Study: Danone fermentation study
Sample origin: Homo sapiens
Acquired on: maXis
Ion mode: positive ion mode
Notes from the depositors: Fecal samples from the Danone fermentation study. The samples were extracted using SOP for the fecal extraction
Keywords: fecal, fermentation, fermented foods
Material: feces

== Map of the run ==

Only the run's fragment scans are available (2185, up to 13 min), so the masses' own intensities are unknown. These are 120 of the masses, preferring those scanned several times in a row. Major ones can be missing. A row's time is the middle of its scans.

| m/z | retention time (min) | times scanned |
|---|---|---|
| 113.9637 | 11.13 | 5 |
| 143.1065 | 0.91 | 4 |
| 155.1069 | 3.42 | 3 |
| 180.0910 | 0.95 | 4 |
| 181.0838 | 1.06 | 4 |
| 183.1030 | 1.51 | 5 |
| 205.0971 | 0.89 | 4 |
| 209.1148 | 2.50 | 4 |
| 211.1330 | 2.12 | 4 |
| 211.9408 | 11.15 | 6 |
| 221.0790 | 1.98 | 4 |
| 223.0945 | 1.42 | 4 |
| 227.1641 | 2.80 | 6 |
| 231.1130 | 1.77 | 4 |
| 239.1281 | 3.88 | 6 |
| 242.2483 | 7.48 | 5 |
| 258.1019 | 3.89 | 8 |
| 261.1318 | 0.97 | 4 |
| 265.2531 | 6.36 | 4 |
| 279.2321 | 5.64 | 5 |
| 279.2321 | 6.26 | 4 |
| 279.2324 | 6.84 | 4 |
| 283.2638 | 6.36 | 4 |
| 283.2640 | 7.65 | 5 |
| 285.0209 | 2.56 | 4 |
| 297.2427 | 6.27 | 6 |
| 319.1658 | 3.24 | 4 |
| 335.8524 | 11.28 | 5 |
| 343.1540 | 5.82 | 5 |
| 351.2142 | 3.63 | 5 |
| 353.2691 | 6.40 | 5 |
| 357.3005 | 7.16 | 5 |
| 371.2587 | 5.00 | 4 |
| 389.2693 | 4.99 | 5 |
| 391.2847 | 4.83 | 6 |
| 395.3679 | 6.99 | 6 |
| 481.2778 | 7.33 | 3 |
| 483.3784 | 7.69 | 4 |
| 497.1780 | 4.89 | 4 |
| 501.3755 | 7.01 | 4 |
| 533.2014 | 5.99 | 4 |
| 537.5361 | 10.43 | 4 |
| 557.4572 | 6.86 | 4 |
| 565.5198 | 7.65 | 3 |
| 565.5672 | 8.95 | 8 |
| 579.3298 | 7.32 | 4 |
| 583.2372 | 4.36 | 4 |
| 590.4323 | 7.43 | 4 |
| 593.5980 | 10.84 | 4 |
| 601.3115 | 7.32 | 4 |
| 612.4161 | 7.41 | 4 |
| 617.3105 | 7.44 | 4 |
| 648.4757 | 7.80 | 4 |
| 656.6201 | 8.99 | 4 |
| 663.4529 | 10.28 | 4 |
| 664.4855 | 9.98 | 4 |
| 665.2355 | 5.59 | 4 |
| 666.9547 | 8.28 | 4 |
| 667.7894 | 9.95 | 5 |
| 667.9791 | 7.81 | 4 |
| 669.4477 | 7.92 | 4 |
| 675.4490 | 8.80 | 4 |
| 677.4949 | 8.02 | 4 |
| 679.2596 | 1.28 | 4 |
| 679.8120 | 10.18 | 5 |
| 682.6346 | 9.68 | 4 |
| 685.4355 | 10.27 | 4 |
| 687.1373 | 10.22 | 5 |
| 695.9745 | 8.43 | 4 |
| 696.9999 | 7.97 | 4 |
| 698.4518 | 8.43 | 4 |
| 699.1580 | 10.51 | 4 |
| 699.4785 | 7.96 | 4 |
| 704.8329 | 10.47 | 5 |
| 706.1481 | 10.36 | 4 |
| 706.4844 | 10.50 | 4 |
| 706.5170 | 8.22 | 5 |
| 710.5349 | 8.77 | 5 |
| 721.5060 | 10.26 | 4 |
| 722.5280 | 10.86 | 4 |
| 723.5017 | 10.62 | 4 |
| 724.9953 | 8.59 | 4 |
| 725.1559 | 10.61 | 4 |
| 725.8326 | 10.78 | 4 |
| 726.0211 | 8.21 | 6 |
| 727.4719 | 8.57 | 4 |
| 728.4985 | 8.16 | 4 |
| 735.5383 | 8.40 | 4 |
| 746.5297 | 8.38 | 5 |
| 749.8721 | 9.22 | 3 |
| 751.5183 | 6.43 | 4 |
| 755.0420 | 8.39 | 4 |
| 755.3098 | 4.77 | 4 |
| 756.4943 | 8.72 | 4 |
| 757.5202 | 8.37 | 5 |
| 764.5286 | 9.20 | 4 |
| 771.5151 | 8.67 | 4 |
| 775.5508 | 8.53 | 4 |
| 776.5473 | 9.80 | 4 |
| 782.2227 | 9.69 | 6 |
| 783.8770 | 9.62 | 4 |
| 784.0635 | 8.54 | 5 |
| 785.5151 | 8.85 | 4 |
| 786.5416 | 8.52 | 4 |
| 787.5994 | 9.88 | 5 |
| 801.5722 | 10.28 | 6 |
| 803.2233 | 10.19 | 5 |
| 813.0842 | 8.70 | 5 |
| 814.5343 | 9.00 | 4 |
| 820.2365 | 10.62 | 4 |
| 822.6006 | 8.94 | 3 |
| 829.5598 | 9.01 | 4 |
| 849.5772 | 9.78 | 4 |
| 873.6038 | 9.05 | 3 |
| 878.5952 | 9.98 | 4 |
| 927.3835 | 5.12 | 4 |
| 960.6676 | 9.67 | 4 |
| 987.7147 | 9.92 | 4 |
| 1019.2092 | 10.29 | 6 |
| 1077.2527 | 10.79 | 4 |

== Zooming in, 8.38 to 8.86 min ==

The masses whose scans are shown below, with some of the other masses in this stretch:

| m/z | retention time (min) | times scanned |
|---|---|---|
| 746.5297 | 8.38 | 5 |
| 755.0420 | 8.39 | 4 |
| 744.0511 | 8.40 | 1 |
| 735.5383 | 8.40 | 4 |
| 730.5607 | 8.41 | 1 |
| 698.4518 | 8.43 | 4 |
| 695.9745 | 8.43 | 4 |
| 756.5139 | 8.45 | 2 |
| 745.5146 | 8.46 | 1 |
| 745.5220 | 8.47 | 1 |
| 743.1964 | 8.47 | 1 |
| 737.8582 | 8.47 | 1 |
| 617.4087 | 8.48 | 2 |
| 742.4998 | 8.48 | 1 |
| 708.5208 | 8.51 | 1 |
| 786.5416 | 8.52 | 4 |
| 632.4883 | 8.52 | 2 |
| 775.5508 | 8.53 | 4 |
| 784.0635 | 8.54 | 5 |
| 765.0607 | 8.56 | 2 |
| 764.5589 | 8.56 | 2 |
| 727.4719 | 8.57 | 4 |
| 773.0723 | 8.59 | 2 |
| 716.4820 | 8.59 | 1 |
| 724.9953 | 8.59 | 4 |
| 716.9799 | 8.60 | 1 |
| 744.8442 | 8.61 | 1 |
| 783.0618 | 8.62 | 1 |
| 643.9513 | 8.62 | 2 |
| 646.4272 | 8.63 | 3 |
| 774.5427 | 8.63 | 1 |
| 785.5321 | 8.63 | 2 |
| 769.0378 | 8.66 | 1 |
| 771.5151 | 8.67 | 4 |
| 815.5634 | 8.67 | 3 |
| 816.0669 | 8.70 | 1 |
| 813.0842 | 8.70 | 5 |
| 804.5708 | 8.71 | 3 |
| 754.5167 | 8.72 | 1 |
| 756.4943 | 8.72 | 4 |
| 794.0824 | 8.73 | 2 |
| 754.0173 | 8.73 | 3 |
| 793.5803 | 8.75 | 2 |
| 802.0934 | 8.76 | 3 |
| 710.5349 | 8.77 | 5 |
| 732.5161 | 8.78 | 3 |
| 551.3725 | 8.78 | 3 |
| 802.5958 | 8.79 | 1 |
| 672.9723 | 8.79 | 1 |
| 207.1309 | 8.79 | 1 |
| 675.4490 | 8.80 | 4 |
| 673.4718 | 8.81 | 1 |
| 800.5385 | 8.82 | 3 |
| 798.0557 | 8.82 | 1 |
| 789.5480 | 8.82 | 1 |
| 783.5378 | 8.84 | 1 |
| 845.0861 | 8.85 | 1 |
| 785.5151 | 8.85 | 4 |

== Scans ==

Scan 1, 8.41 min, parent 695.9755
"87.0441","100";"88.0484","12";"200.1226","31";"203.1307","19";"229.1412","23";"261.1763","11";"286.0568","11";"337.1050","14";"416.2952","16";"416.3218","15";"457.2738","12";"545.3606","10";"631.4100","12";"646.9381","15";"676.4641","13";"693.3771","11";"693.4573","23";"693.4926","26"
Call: Low-mass fragments fit 87.0441 C4H7O2+.

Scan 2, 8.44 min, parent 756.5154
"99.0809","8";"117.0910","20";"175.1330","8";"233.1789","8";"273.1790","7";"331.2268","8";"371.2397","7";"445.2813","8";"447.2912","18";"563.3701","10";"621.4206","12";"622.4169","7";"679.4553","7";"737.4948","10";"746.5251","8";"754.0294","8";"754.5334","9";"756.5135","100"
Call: Best ion formula, uncertain: C41H75NO9P+. This scan alone may not settle the call.

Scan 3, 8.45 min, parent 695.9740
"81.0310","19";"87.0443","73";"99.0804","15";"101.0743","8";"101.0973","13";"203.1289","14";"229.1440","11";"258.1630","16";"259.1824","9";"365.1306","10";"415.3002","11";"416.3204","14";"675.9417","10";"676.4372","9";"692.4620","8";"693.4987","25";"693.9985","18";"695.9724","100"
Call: Low-mass fragments fit 99.0804 C6H11O+, 87.0443 C4H7O2+.

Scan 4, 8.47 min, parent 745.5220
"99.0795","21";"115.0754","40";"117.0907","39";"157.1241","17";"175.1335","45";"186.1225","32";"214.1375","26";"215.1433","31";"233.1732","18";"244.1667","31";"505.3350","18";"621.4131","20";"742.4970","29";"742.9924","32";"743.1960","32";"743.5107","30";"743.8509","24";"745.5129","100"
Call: Low-mass fragments fit 117.0907 C6H13O2+, 115.0754 C6H11O2+.

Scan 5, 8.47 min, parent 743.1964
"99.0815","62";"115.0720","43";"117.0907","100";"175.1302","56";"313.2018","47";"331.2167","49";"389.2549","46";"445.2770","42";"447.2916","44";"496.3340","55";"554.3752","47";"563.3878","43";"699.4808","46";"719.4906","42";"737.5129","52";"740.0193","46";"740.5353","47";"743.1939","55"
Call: Best ion formula, uncertain: C36H35N6O8S2+.

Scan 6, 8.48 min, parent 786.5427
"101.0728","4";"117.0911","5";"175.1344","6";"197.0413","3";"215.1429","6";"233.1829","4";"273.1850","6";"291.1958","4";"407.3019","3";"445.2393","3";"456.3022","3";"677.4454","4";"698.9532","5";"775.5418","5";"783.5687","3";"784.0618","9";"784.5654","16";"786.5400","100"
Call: Best ion formula, uncertain: C46H77NO7P+. This scan alone may not settle the call.

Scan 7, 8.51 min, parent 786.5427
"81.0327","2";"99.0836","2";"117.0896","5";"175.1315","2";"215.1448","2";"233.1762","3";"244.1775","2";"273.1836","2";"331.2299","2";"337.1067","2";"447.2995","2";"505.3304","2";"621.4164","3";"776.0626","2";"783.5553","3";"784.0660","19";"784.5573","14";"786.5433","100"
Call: Best ion formula, uncertain: C46H77NO7P+. This scan alone may not settle the call.

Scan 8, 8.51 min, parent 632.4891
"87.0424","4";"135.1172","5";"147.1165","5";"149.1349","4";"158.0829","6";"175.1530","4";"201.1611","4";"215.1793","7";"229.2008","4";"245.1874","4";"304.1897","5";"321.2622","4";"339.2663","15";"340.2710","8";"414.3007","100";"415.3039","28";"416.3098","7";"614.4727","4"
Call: Tentatively CCCCCCCCCCCC(=O)OC1CCC2(C)C(CCC3C2CC(O)C2(C)C(C(C)CCC(=O)NCC(=O)O)CCC32)C1 or a related isomer (C38H65NO6, [M+H]+). This scan alone may not settle the call. Confidence 0.51.
Ranked candidates for C38H65NO6 [M+H]+:
CCCCCCCCCCCC(=O)OC1CCC2(C)C(CCC3C2CC(O)C2(C)C(C(C)CCC(=O)NCC(=O)O)CCC32)C1 (31%)
CCCCCCCCCCCC(=O)OC1CCC2(C)C(C1)CC(O)C1C2CCC2(C)C(C(C)CCC(=O)NCC(=O)O)CCC12 (in silico) (3%)
something else (66%)
Fragment ions:
135.1172 C10H15+
147.1165 C11H15+
215.1793 C16H23+
304.1897 C18H26NO3+
321.2622 C17H37O5+
414.3007 C26H40NO3+

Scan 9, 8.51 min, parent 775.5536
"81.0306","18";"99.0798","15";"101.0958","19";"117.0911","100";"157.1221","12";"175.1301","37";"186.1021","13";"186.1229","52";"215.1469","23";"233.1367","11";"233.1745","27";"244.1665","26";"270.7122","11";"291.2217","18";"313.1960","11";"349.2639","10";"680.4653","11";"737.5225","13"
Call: Low-mass fragments fit 157.1221 C9H17O2+, 117.0911 C6H13O2+, 101.0958 C6H13O+.

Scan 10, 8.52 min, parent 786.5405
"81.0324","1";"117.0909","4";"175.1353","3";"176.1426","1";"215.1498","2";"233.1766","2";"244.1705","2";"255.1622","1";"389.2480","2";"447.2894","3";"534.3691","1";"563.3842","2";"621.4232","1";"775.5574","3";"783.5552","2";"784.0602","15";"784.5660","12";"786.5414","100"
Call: Best ion formula, uncertain: C46H77NO7P+. This scan alone may not settle the call.

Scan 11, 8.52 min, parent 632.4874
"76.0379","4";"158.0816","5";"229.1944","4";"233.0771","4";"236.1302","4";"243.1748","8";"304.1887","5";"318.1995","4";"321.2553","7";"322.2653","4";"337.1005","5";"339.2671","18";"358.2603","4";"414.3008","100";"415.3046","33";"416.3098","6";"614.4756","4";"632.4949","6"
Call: Best ion formula, uncertain: C38H66NO6+. Confidence 0.66.
Ranked candidates for C38H65NO6 [M+H]+:
CCCCCCCCCCCC(=O)OC1CCC2(C)C(CCC3C2CC(O)C2(C)C(C(C)CCC(=O)NCC(=O)O)CCC32)C1 (21%)
something else (79%)
Fragment ions:
158.0816 C7H12NO3+
243.1748 C17H23O+
339.2671 C24H35O+
414.3008 C26H40NO3+
632.4949 C38H66NO6+ precursor

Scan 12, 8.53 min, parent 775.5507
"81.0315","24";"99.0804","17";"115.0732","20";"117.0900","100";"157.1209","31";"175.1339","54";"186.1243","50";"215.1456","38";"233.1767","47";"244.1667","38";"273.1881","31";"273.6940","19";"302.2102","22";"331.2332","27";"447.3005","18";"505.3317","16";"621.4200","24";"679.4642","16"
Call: Low-mass fragments fit 99.0804 C6H11O+.

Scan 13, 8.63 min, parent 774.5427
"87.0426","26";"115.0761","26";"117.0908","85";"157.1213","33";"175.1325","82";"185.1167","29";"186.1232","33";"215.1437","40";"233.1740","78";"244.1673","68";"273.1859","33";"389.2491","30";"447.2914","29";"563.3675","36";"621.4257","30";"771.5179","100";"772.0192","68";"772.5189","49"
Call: Low-mass fragments fit 117.0908 C6H13O2+.

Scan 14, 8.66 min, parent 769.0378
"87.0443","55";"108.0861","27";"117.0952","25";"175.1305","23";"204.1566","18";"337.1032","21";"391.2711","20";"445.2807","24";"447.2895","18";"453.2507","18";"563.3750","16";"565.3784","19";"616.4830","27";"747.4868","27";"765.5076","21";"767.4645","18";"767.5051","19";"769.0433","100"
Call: Low-mass fragments fit 87.0443 C4H7O2+.

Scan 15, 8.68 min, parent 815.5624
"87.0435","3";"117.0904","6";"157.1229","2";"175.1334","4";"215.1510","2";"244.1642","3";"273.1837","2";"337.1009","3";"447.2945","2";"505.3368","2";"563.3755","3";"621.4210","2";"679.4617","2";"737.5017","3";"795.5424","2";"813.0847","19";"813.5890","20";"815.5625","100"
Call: Best ion formula, uncertain: C42H82NNaO10P+. What was isolated is the M+1 isotope of that ion.

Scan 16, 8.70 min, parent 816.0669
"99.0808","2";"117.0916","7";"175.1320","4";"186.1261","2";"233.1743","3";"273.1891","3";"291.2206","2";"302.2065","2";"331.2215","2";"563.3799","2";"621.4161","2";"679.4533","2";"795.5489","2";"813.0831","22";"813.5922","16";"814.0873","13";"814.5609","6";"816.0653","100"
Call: Low-mass fragments fit 99.0808 C6H11O+.

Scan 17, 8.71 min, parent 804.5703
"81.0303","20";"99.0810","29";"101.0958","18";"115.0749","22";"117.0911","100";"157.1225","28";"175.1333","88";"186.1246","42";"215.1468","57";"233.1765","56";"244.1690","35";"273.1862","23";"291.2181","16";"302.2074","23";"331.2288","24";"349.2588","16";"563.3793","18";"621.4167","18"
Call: Low-mass fragments fit 157.1225 C9H17O2+, 117.0911 C6H13O2+, 115.0749 C6H11O2+, 101.0958 C6H13O+.

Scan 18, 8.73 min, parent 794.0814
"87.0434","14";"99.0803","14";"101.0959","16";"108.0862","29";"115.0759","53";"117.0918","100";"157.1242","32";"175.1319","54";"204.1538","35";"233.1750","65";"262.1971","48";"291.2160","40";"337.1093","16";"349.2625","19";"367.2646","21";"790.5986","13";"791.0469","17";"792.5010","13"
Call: Low-mass fragments fit 101.0959 C6H13O+, 99.0803 C6H11O+.

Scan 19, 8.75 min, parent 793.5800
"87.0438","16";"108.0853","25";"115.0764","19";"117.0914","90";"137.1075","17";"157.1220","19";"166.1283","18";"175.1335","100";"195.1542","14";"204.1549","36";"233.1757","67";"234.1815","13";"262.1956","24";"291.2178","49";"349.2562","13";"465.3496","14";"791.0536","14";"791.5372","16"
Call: Low-mass fragments fit 157.1220 C9H17O2+, 137.1075 C8H13N2+, 117.0914 C6H13O2+, 87.0438 C4H7O2+.

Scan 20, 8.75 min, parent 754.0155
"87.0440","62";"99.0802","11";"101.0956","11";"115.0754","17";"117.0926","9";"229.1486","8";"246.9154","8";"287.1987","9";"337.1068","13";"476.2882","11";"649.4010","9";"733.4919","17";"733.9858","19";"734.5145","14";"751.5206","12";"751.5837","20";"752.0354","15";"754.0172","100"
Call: Low-mass fragments fit 115.0754 C6H11O2+, 99.0802 C6H11O+, 87.0440 C4H7O2+.

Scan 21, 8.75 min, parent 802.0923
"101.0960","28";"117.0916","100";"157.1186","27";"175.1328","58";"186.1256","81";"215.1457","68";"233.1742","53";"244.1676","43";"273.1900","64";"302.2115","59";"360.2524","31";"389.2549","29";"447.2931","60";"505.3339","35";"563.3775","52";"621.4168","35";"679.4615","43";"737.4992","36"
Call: Low-mass fragments fit 101.0960 C6H13O+.

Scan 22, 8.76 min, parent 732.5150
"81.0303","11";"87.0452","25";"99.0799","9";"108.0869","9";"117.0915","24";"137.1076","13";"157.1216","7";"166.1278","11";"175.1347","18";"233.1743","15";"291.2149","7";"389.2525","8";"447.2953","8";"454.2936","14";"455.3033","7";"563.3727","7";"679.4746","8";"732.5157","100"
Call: Best ion formula, uncertain: C44H71NNaO6+. Another ion of the same compound would help confirm this. Confidence 0.63.
Fragment ions:
81.0303 C3H6NaO+
99.0799 C6H11O+
117.0915 C6H13O2+
157.1216 C9H17O2+
175.1347 C12H17N+•
233.1743 C12H25O4+
389.2525 C21H36NNaO4+•
447.2953 C24H42NNaO5+•
455.3033 C28H41NO4+•
563.3727 C36H51O5+
732.5157 C44H71NNaO6+ precursor

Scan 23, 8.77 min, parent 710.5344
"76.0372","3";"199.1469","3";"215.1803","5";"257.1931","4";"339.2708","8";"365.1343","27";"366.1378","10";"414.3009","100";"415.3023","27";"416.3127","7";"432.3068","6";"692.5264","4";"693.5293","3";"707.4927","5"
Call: Ion C44H72NO6+, likely [M+H]+ of C44H71NO6; structure open. This scan alone may not settle the call. Confidence 0.90.
Ranked candidates for C44H71NO6 [M+H]+:
CCCCCC=CCC=CCCCCCCCC(=O)OC1CCC2(C)C(CCC3C2CC(=O)C2(C)C(C(C)CCC(=O)NCC(=O)O)CCC32)C1 (in silico) (15%)
something else (85%)
Fragment ions:
215.1803 C16H23+
414.3009 C26H40NO3+
692.5264 C44H70NO5+ (H2O lost)

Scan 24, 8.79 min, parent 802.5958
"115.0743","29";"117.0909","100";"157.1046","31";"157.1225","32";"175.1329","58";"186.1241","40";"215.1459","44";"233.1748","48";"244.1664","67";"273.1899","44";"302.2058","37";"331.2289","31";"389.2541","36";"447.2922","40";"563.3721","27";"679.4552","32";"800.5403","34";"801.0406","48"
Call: Low-mass fragments fit 157.1225 C9H17O2+, 117.0909 C6H13O2+.

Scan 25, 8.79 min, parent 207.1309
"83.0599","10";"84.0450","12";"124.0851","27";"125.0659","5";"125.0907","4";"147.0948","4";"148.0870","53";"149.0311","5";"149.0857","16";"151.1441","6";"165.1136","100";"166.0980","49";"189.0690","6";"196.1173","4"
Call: Not annotated.

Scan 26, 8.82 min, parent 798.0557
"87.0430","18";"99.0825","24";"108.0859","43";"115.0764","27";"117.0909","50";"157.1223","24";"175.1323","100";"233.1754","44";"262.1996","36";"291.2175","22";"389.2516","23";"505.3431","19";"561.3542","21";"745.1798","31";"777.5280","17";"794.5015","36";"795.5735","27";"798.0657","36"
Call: Low-mass fragments fit 157.1223 C9H17O2+, 117.0909 C6H13O2+.

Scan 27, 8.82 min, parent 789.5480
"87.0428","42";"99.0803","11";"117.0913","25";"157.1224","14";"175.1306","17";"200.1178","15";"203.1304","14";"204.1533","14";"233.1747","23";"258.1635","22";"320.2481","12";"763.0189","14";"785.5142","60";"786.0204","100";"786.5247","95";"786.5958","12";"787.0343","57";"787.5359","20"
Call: Low-mass fragments fit 157.1224 C9H17O2+, 117.0913 C6H13O2+, 99.0803 C6H11O+.

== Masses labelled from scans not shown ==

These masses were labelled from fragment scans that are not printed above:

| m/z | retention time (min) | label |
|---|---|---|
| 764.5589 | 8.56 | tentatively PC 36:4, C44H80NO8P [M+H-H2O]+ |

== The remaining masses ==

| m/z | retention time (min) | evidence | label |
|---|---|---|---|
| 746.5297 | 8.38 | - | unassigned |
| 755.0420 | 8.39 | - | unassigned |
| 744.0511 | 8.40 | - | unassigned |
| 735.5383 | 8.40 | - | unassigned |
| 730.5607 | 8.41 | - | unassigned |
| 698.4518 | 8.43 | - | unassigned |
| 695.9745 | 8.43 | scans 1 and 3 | unassigned |
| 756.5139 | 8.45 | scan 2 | tentatively C41H75NO9P+ |
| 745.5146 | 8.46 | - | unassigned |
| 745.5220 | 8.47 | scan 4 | unassigned |
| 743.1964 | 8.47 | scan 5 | tentatively C36H35N6O8S2+ |
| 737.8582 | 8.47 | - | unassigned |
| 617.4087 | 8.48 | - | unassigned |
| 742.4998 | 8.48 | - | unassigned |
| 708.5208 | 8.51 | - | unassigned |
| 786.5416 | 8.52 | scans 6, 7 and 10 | tentatively C46H77NO7P+ |
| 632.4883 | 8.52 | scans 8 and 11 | tentatively CCCCCCCCCCCC(=O)OC1CCC2(C)C(CCC3C2CC(O)C2(C)C(C(C)CCC(=O)NCC(=O)O)CCC32)C1 or an isomer, C38H65NO6 [M+H]+ |
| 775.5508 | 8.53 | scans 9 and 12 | unassigned |
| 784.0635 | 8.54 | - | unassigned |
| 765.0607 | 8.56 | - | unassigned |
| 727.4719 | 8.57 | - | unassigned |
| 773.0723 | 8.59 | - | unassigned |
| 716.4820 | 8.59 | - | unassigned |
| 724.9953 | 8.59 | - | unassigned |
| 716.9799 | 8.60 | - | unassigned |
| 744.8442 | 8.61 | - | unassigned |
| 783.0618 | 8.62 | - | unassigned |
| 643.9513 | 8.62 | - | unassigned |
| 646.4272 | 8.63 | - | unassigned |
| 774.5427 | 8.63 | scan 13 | unassigned |
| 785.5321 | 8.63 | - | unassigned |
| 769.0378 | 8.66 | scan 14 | unassigned |
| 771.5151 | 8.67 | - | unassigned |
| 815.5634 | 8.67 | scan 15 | perhaps an isotope peak of C42H82NNaO10P+ |
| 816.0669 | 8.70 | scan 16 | unassigned |
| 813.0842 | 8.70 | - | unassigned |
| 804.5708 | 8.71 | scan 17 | unassigned |
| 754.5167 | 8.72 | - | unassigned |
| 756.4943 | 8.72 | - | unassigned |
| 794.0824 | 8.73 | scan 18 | unassigned |
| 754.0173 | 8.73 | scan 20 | unassigned |
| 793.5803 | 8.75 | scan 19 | unassigned |
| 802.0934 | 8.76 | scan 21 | unassigned |
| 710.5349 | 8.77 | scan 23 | probably C44H71NO6 [M+H]+ |
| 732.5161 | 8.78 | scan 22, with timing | probably [M+Na]+ of the molecule that gives 710.5349 (C44H71NO6) |
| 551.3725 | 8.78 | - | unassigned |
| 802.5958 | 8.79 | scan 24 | unassigned |
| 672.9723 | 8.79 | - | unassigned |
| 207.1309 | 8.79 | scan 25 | unassigned |
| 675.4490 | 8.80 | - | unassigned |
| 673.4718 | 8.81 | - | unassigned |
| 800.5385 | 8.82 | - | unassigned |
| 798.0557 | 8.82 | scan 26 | unassigned |
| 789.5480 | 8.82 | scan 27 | unassigned |
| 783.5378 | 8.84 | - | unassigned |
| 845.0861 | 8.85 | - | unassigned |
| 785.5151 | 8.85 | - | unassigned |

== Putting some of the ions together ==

- At 8.77 min, 2 masses probably come from one molecule, C44H71NO6: 710.5349 [M+H]+ and 732.5161 [M+Na]+.